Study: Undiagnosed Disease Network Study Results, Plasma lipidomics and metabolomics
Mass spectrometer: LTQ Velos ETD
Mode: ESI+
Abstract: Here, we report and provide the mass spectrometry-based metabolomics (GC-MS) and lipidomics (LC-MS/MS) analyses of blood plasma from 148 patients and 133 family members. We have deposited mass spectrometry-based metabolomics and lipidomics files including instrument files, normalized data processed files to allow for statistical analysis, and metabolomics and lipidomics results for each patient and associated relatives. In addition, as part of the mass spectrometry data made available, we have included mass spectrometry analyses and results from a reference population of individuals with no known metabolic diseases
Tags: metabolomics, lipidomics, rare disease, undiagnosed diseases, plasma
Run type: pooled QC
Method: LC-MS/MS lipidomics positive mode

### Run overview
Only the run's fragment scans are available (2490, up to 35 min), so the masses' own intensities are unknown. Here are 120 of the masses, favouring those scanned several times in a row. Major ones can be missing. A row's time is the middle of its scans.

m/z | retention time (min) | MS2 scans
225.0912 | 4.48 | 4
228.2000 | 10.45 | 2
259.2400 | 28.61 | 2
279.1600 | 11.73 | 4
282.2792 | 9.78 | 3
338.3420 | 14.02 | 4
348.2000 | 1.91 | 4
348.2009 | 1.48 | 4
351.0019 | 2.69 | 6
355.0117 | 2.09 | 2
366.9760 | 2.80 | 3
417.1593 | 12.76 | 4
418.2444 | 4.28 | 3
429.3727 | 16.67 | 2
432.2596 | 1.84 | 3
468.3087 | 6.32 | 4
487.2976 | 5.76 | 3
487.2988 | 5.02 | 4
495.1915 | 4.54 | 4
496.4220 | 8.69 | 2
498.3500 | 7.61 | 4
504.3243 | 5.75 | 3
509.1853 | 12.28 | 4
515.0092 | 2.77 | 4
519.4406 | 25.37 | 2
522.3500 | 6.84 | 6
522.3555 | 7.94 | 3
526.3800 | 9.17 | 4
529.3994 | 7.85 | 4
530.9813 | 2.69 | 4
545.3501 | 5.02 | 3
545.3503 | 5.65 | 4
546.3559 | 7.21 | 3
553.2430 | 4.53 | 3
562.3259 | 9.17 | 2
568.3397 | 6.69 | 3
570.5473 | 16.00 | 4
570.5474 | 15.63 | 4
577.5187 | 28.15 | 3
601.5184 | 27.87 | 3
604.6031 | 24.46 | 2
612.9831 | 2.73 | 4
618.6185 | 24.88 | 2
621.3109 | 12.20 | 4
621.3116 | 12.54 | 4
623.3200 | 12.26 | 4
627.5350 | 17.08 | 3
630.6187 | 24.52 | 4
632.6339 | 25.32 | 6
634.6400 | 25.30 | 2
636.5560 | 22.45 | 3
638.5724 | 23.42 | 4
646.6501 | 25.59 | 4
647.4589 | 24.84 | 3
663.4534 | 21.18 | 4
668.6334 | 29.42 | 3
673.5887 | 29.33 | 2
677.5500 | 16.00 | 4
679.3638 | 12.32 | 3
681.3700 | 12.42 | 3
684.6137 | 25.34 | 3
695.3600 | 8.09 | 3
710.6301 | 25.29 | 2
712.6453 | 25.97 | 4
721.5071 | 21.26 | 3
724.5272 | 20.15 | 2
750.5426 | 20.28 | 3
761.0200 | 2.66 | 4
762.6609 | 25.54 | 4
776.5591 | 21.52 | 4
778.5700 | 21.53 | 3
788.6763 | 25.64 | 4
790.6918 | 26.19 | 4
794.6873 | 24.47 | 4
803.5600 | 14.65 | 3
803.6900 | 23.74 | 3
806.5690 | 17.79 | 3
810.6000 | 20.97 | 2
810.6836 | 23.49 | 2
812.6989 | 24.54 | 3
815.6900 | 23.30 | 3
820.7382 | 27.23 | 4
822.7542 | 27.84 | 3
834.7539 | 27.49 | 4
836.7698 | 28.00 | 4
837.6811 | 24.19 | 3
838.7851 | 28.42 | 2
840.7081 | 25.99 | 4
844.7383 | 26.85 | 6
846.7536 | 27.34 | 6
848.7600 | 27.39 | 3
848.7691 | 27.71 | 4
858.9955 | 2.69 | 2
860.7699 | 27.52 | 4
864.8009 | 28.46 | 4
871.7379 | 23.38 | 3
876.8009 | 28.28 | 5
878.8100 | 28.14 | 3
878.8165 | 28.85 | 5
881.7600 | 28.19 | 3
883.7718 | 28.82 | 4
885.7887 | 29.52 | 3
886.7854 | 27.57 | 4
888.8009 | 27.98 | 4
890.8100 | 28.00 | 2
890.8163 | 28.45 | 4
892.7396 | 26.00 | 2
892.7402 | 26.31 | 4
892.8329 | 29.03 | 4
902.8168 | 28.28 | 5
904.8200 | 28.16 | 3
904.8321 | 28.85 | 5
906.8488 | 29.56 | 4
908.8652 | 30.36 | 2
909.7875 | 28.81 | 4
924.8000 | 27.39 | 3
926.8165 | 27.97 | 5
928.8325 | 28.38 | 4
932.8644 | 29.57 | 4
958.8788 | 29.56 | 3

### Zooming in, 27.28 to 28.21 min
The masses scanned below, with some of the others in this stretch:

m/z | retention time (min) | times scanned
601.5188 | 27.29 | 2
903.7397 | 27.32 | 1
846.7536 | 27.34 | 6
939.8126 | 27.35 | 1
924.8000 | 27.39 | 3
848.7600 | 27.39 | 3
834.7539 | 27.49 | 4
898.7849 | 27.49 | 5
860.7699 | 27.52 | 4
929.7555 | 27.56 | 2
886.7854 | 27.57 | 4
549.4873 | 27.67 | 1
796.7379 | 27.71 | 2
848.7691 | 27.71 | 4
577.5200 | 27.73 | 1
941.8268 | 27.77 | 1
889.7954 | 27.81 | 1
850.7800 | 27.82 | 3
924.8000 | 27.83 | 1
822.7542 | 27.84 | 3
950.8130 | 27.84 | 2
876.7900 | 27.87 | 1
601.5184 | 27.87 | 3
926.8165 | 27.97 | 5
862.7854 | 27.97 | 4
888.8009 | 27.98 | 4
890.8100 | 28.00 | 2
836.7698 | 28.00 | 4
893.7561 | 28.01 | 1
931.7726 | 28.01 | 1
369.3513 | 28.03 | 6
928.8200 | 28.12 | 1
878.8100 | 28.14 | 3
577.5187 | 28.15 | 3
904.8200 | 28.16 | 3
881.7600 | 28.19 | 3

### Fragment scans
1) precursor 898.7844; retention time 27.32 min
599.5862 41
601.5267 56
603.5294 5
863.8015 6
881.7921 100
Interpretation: Best ion formula, uncertain: C57H104NO6+. A better scan would help confirm this. Some main peaks are unassigned, so the spectrum may be mixed.

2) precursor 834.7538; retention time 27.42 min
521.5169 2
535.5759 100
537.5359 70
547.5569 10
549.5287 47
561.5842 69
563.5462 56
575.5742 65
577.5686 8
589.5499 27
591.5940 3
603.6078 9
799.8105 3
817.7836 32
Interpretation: Best ion formula, uncertain: C52H100NO6+.

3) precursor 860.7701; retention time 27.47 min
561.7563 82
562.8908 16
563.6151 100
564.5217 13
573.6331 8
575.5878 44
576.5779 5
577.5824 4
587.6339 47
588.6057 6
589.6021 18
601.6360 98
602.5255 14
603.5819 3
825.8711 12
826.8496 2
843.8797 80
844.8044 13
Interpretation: Best ion formula, uncertain: C54H102NO6+.

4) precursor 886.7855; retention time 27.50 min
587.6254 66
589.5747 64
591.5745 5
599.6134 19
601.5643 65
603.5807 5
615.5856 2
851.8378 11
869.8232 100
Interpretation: Best ion formula, uncertain: C56H104NO6+.

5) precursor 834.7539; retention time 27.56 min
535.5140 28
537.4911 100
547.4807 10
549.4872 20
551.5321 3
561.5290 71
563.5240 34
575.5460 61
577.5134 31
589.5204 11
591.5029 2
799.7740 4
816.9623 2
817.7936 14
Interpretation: Best ion formula, uncertain: C52H100NO6+.

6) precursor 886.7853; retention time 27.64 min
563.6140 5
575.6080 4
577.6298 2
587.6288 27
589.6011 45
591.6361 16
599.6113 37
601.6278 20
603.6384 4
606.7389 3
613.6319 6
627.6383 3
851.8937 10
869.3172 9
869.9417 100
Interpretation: Best ion formula, uncertain: C56H104NO6+.

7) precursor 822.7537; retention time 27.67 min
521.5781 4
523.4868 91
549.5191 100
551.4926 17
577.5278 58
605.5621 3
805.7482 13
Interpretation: Best ion formula, uncertain: C51H100NO6+.

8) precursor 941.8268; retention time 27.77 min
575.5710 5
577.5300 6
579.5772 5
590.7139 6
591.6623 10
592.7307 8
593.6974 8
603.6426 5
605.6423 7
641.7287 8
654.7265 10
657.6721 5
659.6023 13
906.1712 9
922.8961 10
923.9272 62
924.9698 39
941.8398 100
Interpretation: Best ion formula, uncertain: C59H109N2O6+. Another ion of the same compound would help confirm this.

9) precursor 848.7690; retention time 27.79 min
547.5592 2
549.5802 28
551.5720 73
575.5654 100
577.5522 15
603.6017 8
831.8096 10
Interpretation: The ion is C53H102NO6+. A better scan would help confirm this.

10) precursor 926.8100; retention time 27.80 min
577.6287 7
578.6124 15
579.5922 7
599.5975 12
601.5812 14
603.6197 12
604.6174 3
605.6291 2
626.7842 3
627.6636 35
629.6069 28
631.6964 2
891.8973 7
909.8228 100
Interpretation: The ion is C59H106NO6+. The selected precursor is its M+2 isotope peak.

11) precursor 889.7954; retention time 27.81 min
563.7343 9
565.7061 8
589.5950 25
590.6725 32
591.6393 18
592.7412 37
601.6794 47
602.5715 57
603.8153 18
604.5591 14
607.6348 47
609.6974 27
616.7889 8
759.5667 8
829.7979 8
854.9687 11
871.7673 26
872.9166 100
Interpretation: The ion is C55H105N2O6+. Another ion of the same compound would help confirm this.

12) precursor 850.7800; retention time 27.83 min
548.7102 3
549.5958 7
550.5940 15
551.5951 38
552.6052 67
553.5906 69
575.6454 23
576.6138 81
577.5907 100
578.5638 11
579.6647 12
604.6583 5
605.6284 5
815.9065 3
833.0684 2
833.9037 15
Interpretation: Best ion formula, uncertain: C53H102NO6+. The selected precursor is its M+2 isotope peak.

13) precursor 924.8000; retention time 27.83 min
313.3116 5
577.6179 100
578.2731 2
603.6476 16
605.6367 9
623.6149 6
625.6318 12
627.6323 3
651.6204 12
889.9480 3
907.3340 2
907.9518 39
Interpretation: Best ion formula, uncertain: C59H106NO6+. A better scan would help confirm this. Estimated probability 0.83.
Peak assignments: 313.3116 C20H41O2+; 603.6476 C42H83O+; 623.6149 C44H79O+; 625.6318 C44H81O+

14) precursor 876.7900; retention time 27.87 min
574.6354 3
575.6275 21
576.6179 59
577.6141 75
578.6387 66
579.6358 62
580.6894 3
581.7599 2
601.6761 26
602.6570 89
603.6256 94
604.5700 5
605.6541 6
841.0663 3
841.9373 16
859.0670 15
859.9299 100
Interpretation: Best ion formula, uncertain: C55H104NO6+. The selected precursor is its M+2 isotope peak.

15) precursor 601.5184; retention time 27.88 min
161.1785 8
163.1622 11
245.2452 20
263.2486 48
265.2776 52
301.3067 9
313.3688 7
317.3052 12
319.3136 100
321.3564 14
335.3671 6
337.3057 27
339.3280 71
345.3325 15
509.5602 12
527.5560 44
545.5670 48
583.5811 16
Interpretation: Best ion formula, uncertain: C39H69O4+.

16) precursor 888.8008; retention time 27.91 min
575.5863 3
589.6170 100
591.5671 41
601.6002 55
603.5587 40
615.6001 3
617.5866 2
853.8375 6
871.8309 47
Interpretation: Best ion formula, uncertain: C56H106NO6+.

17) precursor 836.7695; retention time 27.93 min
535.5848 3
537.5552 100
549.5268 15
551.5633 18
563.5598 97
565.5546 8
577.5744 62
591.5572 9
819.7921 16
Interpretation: Best ion formula, uncertain: C52H102NO6+. A better scan would help confirm this.

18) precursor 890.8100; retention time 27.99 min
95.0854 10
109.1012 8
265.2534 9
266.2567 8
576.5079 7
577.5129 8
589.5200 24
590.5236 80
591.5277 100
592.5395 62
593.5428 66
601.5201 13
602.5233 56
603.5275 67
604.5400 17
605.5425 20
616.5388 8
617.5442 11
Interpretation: Best ion formula, uncertain: C56H106NO6+. The selected precursor is its M+2 isotope peak.

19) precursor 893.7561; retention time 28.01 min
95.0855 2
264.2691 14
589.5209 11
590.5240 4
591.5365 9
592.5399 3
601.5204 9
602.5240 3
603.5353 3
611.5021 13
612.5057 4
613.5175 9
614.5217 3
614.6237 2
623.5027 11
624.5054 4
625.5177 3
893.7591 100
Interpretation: The ion is C56H102NaO6+. Estimated probability 0.96. Class: Glycerolipids.
Peak assignments: 95.0855 C7H11+; 589.5209 C38H69O4+; 591.5365 C38H71O4+; 623.5027 C39H68NaO4+; 893.7591 C56H102NaO6+ precursor

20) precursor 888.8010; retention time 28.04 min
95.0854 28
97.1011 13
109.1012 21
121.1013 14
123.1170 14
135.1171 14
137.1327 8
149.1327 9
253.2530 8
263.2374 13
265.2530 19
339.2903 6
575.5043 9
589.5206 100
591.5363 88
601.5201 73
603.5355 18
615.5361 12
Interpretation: triacylglycerol; TG 53:3; C56H102O6; [M+NH4]+.
Peak assignments: 95.0854 C7H11+; 97.1011 C7H13+; 109.1012 C8H13+; 121.1013 C9H13+; 123.1170 C9H15+; 135.1171 C10H15+; 137.1327 C10H17+; 149.1327 C11H17+; 253.2530 C17H33O+; 263.2374 C18H31O+; 265.2530 C18H33O+; 339.2903 C21H39O3+; 575.5043 C37H67O4+; 589.5206 C38H69O4+; 591.5363 C38H71O4+; 601.5201 C39H69O4+; 603.5355 C39H71O4+; 615.5361 C40H71O4+

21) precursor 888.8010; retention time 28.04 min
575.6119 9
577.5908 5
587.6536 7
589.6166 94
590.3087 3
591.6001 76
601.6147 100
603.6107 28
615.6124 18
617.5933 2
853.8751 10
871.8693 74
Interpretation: Best ion formula, uncertain: C56H106NO6+. A better scan would help confirm this. Estimated probability 0.89.
Peak assignments: 575.6119 C40H79O+; 577.5908 C39H77O2+; 603.6107 C41H79O2+

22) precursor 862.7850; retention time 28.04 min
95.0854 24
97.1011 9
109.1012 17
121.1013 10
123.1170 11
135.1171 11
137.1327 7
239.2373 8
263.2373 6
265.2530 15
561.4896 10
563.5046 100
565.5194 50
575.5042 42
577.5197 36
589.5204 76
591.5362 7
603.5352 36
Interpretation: Lipid: TG 51:2 (C54H100O6, [M+NH4]+).
Peak assignments: 95.0854 C7H11+; 97.1011 C7H13+; 109.1012 C8H13+; 121.1013 C9H13+; 123.1170 C9H15+; 135.1171 C10H15+; 137.1327 C10H17+; 239.2373 C16H31O+; 263.2373 C18H31O+; 265.2530 C18H33O+; 561.4896 C36H65O4+; 563.5046 C36H67O4+; 565.5194 C36H69O4+; 575.5042 C37H67O4+; 577.5197 C37H69O4+; 589.5204 C38H69O4+; 591.5362 C38H71O4+; 603.5352 C39H71O4+

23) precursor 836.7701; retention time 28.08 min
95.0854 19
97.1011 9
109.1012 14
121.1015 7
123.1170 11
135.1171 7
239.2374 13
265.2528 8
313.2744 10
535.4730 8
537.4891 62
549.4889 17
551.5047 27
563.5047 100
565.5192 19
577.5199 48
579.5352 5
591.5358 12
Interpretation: triacylglycerol; TG 49:1; C52H98O6; [M+NH4]+.
Peak assignments: 95.0854 C7H11+; 97.1011 C7H13+; 109.1012 C8H13+; 121.1015 C9H13+; 123.1170 C9H15+; 135.1171 C10H15+; 239.2374 C16H31O+; 265.2528 C18H33O+; 313.2744 C19H37O3+; 535.4730 C34H63O4+; 537.4891 C34H65O4+; 549.4889 C35H65O4+; 551.5047 C35H67O4+; 563.5047 C36H67O4+; 565.5192 C36H69O4+; 577.5199 C37H69O4+; 579.5352 C37H71O4+; 591.5358 C38H71O4+

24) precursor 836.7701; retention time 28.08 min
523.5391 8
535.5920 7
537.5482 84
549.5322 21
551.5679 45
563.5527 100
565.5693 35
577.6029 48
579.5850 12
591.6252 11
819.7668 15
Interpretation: Best ion formula, uncertain: C52H102NO6+. A better scan would help confirm this.

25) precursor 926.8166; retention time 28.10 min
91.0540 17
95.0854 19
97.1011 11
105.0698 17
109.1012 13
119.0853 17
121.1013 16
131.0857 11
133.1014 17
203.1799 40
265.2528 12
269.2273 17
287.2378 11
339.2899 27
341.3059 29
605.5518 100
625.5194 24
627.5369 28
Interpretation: Lipid: TG 56:5 (C59H104O6, [M+NH4]+). Sum composition; the individual chains are not resolved.
Peak assignments: 91.0540 C7H7+; 95.0854 C7H11+; 97.1011 C7H13+; 105.0698 C8H9+; 109.1012 C8H13+; 119.0853 C9H11+; 121.1013 C9H13+; 131.0857 C10H11+; 133.1014 C10H13+; 203.1799 C15H23+; 265.2528 C18H33O+; 269.2273 C20H29+; 287.2378 C20H31O+; 339.2899 C21H39O3+; 341.3059 C21H41O3+; 605.5518 C39H73O4+; 625.5194 C41H69O4+; 627.5369 C41H71O4+

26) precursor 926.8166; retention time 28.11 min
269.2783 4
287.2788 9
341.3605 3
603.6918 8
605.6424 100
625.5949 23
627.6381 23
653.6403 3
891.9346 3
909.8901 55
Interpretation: The ion is C59H108NO6+. A better scan would help confirm this.

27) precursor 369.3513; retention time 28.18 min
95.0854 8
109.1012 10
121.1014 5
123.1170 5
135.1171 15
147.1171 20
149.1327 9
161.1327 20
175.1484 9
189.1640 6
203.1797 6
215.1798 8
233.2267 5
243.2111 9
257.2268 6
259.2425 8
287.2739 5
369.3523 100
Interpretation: The ion is C27H45+. Estimated probability 1.00. Class: Steroids and steroid derivatives.
Peak assignments: 95.0854 C7H11+; 109.1012 C8H13+; 121.1014 C9H13+; 123.1170 C9H15+; 135.1171 C10H15+; 147.1171 C11H15+; 149.1327 C11H17+; 161.1327 C12H17+; 175.1484 C13H19+; 189.1640 C14H21+; 203.1797 C15H23+; 215.1798 C16H23+; 233.2267 C17H29+; 243.2111 C18H27+; 257.2268 C19H29+; 259.2425 C19H31+; 287.2739 C21H35+ (C6H10 lost); 369.3523 C27H45+ precursor

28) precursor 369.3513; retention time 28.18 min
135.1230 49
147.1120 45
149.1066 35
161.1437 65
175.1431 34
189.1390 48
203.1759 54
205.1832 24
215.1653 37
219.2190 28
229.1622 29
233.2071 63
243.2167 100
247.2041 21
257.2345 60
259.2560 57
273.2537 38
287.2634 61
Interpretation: Best ion formula, uncertain: C27H45+. A better scan would help confirm this. Some main peaks are unassigned, so the spectrum may be mixed.

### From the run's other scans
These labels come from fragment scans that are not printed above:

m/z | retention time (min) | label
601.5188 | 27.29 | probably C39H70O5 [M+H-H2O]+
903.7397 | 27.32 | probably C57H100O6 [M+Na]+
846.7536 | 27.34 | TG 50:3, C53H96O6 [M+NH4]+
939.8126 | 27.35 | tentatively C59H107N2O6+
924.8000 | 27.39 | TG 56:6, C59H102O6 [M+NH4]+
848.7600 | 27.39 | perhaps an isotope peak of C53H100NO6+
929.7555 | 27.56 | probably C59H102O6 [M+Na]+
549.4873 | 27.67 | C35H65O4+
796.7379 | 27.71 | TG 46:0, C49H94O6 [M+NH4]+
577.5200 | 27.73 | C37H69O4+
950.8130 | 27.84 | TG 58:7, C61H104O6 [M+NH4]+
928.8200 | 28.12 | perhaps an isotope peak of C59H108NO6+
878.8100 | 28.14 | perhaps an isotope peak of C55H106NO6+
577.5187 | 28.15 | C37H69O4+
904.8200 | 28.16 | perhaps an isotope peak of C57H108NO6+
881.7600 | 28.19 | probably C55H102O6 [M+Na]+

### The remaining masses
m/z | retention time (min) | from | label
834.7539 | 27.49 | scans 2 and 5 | tentatively C52H100NO6+
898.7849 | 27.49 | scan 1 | tentatively C57H104NO6+ (the spectrum may be mixed)
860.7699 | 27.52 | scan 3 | tentatively C54H102NO6+
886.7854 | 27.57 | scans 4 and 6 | tentatively C56H104NO6+
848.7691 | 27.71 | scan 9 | probably C53H102NO6+
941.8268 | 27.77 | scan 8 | tentatively C59H109N2O6+
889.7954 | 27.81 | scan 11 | probably C55H105N2O6+
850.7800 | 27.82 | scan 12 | perhaps an isotope peak of C53H102NO6+
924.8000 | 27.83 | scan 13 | tentatively C59H106NO6+
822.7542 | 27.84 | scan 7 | tentatively C51H100NO6+
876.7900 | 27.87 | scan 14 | perhaps an isotope peak of C55H104NO6+
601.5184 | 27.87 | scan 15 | tentatively C39H69O4+
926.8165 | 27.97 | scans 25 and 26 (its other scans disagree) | TG 56:5, C59H104O6 [M+NH4]+
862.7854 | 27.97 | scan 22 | TG 51:2, C54H100O6 [M+NH4]+
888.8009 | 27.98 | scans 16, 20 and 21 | TG 53:3, C56H102O6 [M+NH4]+
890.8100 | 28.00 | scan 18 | perhaps an isotope peak of C56H106NO6+
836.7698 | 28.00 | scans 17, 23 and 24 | TG 49:1, C52H98O6 [M+NH4]+
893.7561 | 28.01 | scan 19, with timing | probably [M+Na]+ of the molecule that gives 888.8009 (TG 53:3)
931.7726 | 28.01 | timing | probably [M+Na]+ of the molecule that gives 926.8165 (TG 56:5)
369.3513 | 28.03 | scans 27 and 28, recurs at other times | C27H45+ (perhaps background, or a peak's tail)

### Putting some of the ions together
- At 27.97 min, 2 masses probably come from one molecule, TG 56:5 (C59H104O6): 926.8165 [M+NH4]+ and 931.7726 [M+Na]+.
- At 27.98 min, 2 masses probably come from one molecule, TG 53:3 (C56H102O6): 888.8009 [M+NH4]+ and 893.7561 [M+Na]+.